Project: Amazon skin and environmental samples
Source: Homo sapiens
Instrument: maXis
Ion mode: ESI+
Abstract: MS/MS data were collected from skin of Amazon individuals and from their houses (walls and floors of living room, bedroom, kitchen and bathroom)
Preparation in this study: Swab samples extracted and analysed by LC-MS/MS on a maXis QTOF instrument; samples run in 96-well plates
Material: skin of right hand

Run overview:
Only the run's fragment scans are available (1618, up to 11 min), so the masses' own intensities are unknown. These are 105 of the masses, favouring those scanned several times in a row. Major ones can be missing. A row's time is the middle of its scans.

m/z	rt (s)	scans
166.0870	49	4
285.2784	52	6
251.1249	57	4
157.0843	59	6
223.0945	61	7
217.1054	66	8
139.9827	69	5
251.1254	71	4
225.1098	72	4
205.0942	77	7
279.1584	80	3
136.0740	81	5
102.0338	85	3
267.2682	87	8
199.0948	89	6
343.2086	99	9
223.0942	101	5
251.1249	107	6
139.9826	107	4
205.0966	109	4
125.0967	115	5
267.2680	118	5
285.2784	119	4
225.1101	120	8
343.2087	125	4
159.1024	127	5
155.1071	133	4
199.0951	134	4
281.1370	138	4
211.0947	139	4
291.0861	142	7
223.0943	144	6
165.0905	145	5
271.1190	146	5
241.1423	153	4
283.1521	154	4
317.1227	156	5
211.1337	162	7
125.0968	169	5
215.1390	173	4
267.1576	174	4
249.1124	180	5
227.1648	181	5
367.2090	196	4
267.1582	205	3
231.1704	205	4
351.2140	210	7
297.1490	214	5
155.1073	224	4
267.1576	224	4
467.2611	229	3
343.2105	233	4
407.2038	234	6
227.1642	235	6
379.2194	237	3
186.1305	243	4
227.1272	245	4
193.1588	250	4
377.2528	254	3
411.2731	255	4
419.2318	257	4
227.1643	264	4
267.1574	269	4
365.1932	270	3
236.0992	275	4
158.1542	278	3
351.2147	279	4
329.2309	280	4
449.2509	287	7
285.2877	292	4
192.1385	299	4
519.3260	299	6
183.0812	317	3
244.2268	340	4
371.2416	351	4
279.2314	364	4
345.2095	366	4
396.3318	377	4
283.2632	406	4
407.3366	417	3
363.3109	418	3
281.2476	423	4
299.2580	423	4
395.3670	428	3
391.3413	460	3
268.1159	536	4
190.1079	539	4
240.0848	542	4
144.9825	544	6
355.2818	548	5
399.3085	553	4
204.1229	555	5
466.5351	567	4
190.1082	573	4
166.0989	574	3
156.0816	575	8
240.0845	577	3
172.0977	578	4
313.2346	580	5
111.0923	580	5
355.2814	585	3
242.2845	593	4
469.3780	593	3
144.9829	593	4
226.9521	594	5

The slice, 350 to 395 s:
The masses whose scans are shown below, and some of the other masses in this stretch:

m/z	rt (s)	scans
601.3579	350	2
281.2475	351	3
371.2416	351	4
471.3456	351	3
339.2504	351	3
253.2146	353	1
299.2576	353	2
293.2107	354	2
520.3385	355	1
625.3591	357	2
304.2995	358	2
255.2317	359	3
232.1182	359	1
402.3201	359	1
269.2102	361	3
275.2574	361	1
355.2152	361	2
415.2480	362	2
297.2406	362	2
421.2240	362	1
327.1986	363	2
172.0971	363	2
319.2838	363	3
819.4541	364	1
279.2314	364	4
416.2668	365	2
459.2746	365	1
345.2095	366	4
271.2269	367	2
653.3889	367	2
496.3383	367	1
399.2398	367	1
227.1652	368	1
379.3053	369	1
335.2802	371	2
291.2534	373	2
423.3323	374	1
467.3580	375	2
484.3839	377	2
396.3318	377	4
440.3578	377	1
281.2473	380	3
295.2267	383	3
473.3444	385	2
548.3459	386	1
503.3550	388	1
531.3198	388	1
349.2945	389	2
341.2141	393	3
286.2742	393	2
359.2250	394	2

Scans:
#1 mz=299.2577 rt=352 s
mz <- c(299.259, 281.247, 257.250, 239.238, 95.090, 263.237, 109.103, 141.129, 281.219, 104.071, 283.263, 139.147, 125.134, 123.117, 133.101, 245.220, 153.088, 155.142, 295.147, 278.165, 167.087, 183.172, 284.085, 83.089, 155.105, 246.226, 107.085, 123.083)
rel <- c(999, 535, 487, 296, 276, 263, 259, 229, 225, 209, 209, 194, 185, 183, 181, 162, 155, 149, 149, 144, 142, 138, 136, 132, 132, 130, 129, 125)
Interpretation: Ion formula C18H35O3+; adduct and structure open. Some main peaks are unassigned, so the spectrum may be mixed.

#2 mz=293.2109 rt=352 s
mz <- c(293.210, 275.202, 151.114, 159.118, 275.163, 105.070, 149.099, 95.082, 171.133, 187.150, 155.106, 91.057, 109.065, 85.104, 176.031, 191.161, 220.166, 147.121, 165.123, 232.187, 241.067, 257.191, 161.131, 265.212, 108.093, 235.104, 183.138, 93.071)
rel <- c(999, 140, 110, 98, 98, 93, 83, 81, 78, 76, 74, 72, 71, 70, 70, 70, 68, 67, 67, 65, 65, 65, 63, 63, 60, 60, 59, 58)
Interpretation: Ion formula probably C18H29O3+.

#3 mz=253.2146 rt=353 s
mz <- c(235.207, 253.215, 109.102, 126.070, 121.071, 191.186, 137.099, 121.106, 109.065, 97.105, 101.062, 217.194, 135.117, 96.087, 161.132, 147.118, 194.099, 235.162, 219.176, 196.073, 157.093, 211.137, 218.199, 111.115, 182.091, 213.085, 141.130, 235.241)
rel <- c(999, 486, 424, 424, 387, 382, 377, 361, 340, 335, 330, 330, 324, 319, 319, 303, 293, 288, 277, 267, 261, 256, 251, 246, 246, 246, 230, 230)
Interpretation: Ion formula probably C16H29O2+. A better scan would help confirm this. Some main peaks are unassigned, so the spectrum may be mixed.

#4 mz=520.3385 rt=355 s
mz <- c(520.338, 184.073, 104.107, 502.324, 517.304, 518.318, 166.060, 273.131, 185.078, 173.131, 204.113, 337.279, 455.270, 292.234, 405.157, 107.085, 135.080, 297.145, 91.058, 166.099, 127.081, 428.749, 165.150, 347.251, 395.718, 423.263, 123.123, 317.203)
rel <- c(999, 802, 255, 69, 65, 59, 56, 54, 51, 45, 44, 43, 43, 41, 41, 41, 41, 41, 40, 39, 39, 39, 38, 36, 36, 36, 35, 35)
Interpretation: lysophosphatidylcholine; LPC 18:2; C26H50NO7P; [M+H]+.
Peaks: 104.107 C5H14NO+ | 107.085 C8H11+ | 135.080 C9H11O+ | 184.073 C5H15NO4P+ | 297.145 C12H26O6P+ | 423.263 C24H40O4P+ | 520.338 precursor

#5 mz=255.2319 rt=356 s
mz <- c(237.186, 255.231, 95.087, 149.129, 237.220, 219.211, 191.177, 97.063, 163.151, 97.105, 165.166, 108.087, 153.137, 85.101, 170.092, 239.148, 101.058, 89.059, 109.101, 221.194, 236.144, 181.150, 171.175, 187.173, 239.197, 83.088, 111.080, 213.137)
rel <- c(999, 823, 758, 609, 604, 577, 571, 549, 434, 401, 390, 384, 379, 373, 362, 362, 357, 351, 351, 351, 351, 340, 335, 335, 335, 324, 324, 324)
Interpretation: Ion formula C16H31O2+; adduct and structure open. A better scan would help confirm this. Some main peaks are unassigned, so the spectrum may be mixed.

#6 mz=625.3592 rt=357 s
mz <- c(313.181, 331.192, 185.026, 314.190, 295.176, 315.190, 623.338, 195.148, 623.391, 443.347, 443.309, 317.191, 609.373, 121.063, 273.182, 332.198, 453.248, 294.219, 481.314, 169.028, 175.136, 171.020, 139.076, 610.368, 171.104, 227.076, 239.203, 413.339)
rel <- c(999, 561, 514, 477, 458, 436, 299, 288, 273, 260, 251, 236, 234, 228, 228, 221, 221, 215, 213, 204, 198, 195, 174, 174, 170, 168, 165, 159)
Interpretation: Ion formula probably C33H53O11+.

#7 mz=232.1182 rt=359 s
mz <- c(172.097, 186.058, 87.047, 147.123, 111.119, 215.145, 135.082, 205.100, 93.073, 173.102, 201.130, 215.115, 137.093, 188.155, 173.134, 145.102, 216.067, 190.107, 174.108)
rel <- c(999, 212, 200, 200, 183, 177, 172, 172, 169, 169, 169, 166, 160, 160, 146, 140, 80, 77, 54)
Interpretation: Ion formula probably C10H18NO5+. Some main peaks are unassigned, so the spectrum may be mixed.

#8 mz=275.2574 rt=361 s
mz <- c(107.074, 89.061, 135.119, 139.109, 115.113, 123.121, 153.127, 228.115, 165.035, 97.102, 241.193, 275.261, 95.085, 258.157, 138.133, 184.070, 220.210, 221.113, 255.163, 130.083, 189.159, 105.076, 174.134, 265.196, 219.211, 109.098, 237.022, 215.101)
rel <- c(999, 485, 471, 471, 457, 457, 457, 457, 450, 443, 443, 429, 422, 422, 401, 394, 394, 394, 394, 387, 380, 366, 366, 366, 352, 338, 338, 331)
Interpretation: Not annotated.

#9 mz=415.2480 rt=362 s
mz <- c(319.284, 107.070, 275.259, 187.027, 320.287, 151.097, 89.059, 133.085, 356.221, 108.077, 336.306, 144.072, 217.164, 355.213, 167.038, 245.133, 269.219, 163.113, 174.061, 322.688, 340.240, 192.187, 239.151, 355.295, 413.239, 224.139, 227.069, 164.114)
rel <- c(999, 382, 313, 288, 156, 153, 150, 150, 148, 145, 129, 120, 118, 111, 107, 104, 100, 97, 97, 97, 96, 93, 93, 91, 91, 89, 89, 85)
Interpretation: Small ions: 107.070 C4H11O3+, 89.059 C4H9O2+. Possible markers: 89.059 (polyethylene glycol unit).

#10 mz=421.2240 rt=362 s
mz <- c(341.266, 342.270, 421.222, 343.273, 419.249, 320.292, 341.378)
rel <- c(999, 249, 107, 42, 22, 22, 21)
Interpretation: Tentatively 2-[2-(2-dodecoxyethoxy)ethoxy]ethyl hydrogen sulfate, CCCCCCCCCCCCOCCOCCOCCOS(=O)(=O)O or a related isomer (C18H38O7S, [M+Na]+). Class: Organic sulfuric acids and derivatives.
Peaks: 341.266 C18H38NaO4+ (loss of SO3) | 421.222 precursor

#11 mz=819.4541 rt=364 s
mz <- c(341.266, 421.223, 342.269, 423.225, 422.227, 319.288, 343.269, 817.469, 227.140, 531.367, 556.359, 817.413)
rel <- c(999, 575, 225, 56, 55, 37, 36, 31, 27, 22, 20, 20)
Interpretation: Elutes with scan 10, and the two masses fit one molecule, C18H38O7S, as [M+Na]+ there and [2M+Na]+ here. The ion is then C36H76NaO14S2+.
Peaks: 341.266 C18H38NaO4+

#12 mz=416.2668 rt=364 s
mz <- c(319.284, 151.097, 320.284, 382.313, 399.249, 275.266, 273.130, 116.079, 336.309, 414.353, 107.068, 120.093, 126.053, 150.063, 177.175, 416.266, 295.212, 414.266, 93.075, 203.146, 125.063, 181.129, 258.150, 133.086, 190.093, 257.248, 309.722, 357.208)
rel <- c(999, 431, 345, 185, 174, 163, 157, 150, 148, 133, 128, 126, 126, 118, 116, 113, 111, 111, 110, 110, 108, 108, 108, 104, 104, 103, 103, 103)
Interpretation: Appears at about the same time as scan 10, and together they fit one molecule, C18H38O7S, as [M+Na]+ there and [M+NH4]+ here. The ion is then C18H42NO7S+.

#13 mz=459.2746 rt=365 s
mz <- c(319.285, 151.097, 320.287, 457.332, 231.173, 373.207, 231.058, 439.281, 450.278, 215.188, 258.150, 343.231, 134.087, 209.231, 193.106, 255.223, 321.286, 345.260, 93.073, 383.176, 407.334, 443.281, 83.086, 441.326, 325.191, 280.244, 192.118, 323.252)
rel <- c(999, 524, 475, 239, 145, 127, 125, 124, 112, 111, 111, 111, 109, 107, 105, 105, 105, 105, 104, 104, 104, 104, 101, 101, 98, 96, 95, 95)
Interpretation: Small ions: 83.086 C6H11+.

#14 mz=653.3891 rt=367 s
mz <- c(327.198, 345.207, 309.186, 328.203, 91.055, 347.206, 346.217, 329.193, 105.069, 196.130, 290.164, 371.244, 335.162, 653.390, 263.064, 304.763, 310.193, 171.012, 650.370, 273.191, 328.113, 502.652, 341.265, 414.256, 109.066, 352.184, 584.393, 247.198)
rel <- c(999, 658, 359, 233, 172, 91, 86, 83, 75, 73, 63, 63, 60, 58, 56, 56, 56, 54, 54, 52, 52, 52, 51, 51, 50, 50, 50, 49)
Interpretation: Ion formula C36H61O6S2+; adduct and structure open. Class: Benzene and substituted derivatives.
Peaks: 91.055 C7H7+ | 105.069 C8H9+ | 171.012 C7H7O3S+ | 327.198 C18H31O3S+ | 329.193 C21H29OS+ | 335.162 C22H23O3+ | 345.207 C21H29O4+ | 653.390 precursor

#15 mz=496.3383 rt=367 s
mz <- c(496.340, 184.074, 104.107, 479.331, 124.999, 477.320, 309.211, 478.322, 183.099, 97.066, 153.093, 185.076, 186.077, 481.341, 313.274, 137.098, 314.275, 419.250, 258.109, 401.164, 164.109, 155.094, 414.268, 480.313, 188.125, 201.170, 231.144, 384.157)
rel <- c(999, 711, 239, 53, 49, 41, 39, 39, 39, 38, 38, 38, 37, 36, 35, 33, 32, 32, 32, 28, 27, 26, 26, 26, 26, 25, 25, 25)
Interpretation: Lipid: LPC 16:0 (C24H50NO7P, [M+H]+).
Peaks: 97.066 C6H9O+ | 104.107 C5H14NO+ | 184.074 C5H15NO4P+ | 258.109 C8H21NO6P+ | 313.274 C19H37O3+ | 496.340 precursor

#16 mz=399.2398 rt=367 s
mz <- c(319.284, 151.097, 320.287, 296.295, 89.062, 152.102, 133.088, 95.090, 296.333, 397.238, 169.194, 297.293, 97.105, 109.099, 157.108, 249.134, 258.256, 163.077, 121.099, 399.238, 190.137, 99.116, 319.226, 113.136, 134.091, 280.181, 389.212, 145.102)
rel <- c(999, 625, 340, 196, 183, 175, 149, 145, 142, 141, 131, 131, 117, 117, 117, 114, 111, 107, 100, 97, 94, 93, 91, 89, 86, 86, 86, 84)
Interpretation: Appears at about the same time as scan 10, and together they fit one molecule, C18H38O7S, as [M+Na]+ there and [M+H]+ here. Without that clue: Losses from the precursor: SO3 to 319.284. Small ions: 169.194 C12H25+, 145.102 C11H13+.

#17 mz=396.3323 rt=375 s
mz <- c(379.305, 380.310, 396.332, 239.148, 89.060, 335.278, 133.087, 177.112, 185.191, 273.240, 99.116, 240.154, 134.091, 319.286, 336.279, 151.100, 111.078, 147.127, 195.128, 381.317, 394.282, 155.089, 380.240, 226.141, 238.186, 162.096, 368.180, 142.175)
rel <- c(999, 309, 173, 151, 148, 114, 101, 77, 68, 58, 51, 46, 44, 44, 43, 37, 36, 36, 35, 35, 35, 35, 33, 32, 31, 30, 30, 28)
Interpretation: C20H46NO6+; most likely C20H42O6 as [M+NH4]+. No structure assigned. Class: Organooxygen compounds.
Candidates for C20H42O6 [M+NH4]+, with the chance of each: 0.35 2-[2-[2-[2-(2-decoxyethoxy)ethoxy]ethoxy]ethoxy]ethanol, CCCCCCCCCCOCCOCCOCCOCCOCCO | 0.11 CC(C)CCCCCCCOCCOCCOCCOCCOCCO | 0.05 CCCCCCC(C)CCOCCOCCOCCOCCOCCO | 0.05 CCCCC(C)CCCCOCCOCCOCCOCCOCCO | 0.05 CCCCCCCC(C)COCCOCCOCCOCCOCCO | 0.39 something else
Peaks: 89.060 C4H9O2+ | 99.116 C7H15+ | 133.087 C6H13O3+ | 177.112 C8H17O4+ | 185.191 C12H25O+ | 239.148 C10H23O6+ | 319.286 C18H39O4+ (loss of C2H7NO2) | 335.278 C18H39O5+ (loss of C2H7NO) | 379.305 C20H43O6+ (loss of NH3) | 396.332 precursor

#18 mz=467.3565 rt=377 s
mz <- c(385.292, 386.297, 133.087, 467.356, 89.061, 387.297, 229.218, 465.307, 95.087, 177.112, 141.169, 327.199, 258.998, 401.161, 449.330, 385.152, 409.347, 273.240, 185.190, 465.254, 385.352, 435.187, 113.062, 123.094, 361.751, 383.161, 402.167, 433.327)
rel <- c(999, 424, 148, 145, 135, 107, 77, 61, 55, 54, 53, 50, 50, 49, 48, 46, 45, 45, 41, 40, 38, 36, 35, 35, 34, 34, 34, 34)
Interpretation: Ion formula probably C24H51O8+. A better scan would help confirm this.

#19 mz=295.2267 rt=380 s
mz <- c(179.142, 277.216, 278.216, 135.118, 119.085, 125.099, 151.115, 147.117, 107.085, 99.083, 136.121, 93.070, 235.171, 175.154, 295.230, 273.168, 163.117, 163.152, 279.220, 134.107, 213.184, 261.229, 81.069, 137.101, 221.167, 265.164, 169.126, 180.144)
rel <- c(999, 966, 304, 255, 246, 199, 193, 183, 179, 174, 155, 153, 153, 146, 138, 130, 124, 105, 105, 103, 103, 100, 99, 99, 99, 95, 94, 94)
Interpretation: C18H31O3+; most likely C18H30O3 as [M+H]+. No structure assigned.
Peaks: 93.070 C7H9+ | 107.085 C8H11+ | 119.085 C9H11+ | 135.118 C10H15+ | 147.117 C11H15+ | 179.142 C12H19O+ | 213.184 C13H25O2+ (loss of C5H6O) | 235.171 C15H23O2+ (loss of C3H8O) | 277.216 C18H29O2+ (loss of H2O) | 295.230 precursor

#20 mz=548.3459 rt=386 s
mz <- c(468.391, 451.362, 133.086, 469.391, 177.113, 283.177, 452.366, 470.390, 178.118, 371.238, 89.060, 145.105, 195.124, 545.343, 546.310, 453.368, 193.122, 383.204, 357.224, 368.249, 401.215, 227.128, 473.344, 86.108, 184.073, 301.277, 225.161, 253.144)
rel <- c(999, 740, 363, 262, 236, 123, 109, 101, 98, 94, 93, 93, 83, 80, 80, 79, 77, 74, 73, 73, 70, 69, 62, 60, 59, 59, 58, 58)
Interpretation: Ion formula probably C24H54NO10S+.

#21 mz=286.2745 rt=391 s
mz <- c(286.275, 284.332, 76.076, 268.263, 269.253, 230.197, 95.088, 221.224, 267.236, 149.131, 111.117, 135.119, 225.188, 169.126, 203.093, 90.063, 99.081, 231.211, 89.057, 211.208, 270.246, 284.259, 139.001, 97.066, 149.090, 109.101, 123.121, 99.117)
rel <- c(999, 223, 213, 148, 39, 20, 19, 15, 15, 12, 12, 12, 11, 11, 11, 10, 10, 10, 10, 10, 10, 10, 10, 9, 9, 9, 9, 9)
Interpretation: C17H36NO2+; most likely C17H35NO2 as [M+H]+. No structure assigned. Class: Fatty Acyls.
Candidates for C17H35NO2 [M+H]+, with the chance of each: 0.38 N-(2-hydroxypropyl)tetradecanamide, CCCCCCCCCCCCCC(=O)NCC(C)O | 0.62 something else
Peaks: 76.076 C3H10NO+ | 97.066 C6H9O+ | 99.081 C6H11O+ | 109.101 C8H13+ | 111.117 C8H15+ | 268.263 C17H34NO+ (loss of H2O) | 286.275 precursor

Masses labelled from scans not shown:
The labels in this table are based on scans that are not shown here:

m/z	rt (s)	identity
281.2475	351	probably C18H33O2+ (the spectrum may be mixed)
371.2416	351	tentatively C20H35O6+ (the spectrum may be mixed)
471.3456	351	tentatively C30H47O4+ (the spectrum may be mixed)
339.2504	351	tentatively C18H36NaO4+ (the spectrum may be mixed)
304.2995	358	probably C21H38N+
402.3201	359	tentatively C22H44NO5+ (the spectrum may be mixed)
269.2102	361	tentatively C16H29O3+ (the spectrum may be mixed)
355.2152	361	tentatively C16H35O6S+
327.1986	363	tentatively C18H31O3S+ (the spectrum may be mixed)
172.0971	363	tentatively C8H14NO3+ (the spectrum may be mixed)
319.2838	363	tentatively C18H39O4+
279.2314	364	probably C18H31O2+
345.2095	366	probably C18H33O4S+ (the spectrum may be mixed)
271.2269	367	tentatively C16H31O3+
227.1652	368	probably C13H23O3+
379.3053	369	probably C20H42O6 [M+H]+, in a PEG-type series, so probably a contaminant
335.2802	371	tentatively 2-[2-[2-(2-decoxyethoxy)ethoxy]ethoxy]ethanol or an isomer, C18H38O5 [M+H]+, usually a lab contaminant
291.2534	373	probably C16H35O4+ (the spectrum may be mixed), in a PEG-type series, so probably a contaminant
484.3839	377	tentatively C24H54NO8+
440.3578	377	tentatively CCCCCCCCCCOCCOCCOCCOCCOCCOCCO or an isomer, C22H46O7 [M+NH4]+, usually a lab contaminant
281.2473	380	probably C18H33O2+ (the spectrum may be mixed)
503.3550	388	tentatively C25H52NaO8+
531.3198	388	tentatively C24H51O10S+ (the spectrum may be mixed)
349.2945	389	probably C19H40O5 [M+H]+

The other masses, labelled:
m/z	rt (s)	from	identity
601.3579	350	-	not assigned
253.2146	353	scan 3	tentatively C16H29O2+ (the spectrum may be mixed)
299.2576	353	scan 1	probably C18H35O3+ (the spectrum may be mixed)
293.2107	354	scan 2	tentatively C18H29O3+
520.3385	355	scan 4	LPC 18:2, C26H50NO7P [M+H]+
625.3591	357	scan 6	tentatively C33H53O11+
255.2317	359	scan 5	probably C16H31O2+ (the spectrum may be mixed)
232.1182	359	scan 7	tentatively C10H18NO5+ (the spectrum may be mixed)
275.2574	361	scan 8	not assigned
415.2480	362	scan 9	not assigned
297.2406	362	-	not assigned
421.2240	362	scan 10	tentatively 2-[2-(2-dodecoxyethoxy)ethoxy]ethyl hydrogen sulfate or an isomer, C18H38O7S [M+Na]+, usually a lab contaminant
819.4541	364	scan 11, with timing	probably [2M+Na]+ of the molecule that gives 421.2240 (C18H38O7S), usually a lab contaminant
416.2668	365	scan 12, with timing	probably [M+NH4]+ of the molecule that gives 421.2240 (C18H38O7S), usually a lab contaminant
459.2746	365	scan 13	not assigned
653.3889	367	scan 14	C36H61O6S2+
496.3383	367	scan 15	LPC 16:0, C24H50NO7P [M+H]+
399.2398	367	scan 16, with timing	probably [M+H]+ of the molecule that gives 421.2240 (C18H38O7S), usually a lab contaminant
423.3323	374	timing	probably [M+H]+ of the molecule that gives 440.3578 (tentatively CCCCCCCCCCOCCOCCOCCOCCOCCOCCO or an isomer), usually a lab contaminant
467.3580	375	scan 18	tentatively C24H51O8+, in a PEG-type series, so probably a contaminant
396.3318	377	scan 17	probably C20H42O6 [M+NH4]+
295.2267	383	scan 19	probably C18H30O3 [M+H]+
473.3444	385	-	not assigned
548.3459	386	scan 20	tentatively C24H54NO10S+
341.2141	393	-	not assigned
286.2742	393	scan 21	probably C17H35NO2 [M+H]+
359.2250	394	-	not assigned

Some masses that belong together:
- At 362 s, 4 masses probably come from one molecule, tentatively 2-[2-(2-dodecoxyethoxy)ethoxy]ethyl hydrogen sulfate or an isomer (C18H38O7S), usually a lab contaminant: 421.2240 [M+Na]+, 399.2398 [M+H]+, 416.2668 [M+NH4]+ and 819.4541 [2M+Na]+.
- At 377 s, 2 masses probably come from one molecule, tentatively CCCCCCCCCCOCCOCCOCCOCCOCCOCCO or an isomer (C22H46O7), usually a lab contaminant: 440.3578 [M+NH4]+ and 423.3323 [M+H]+.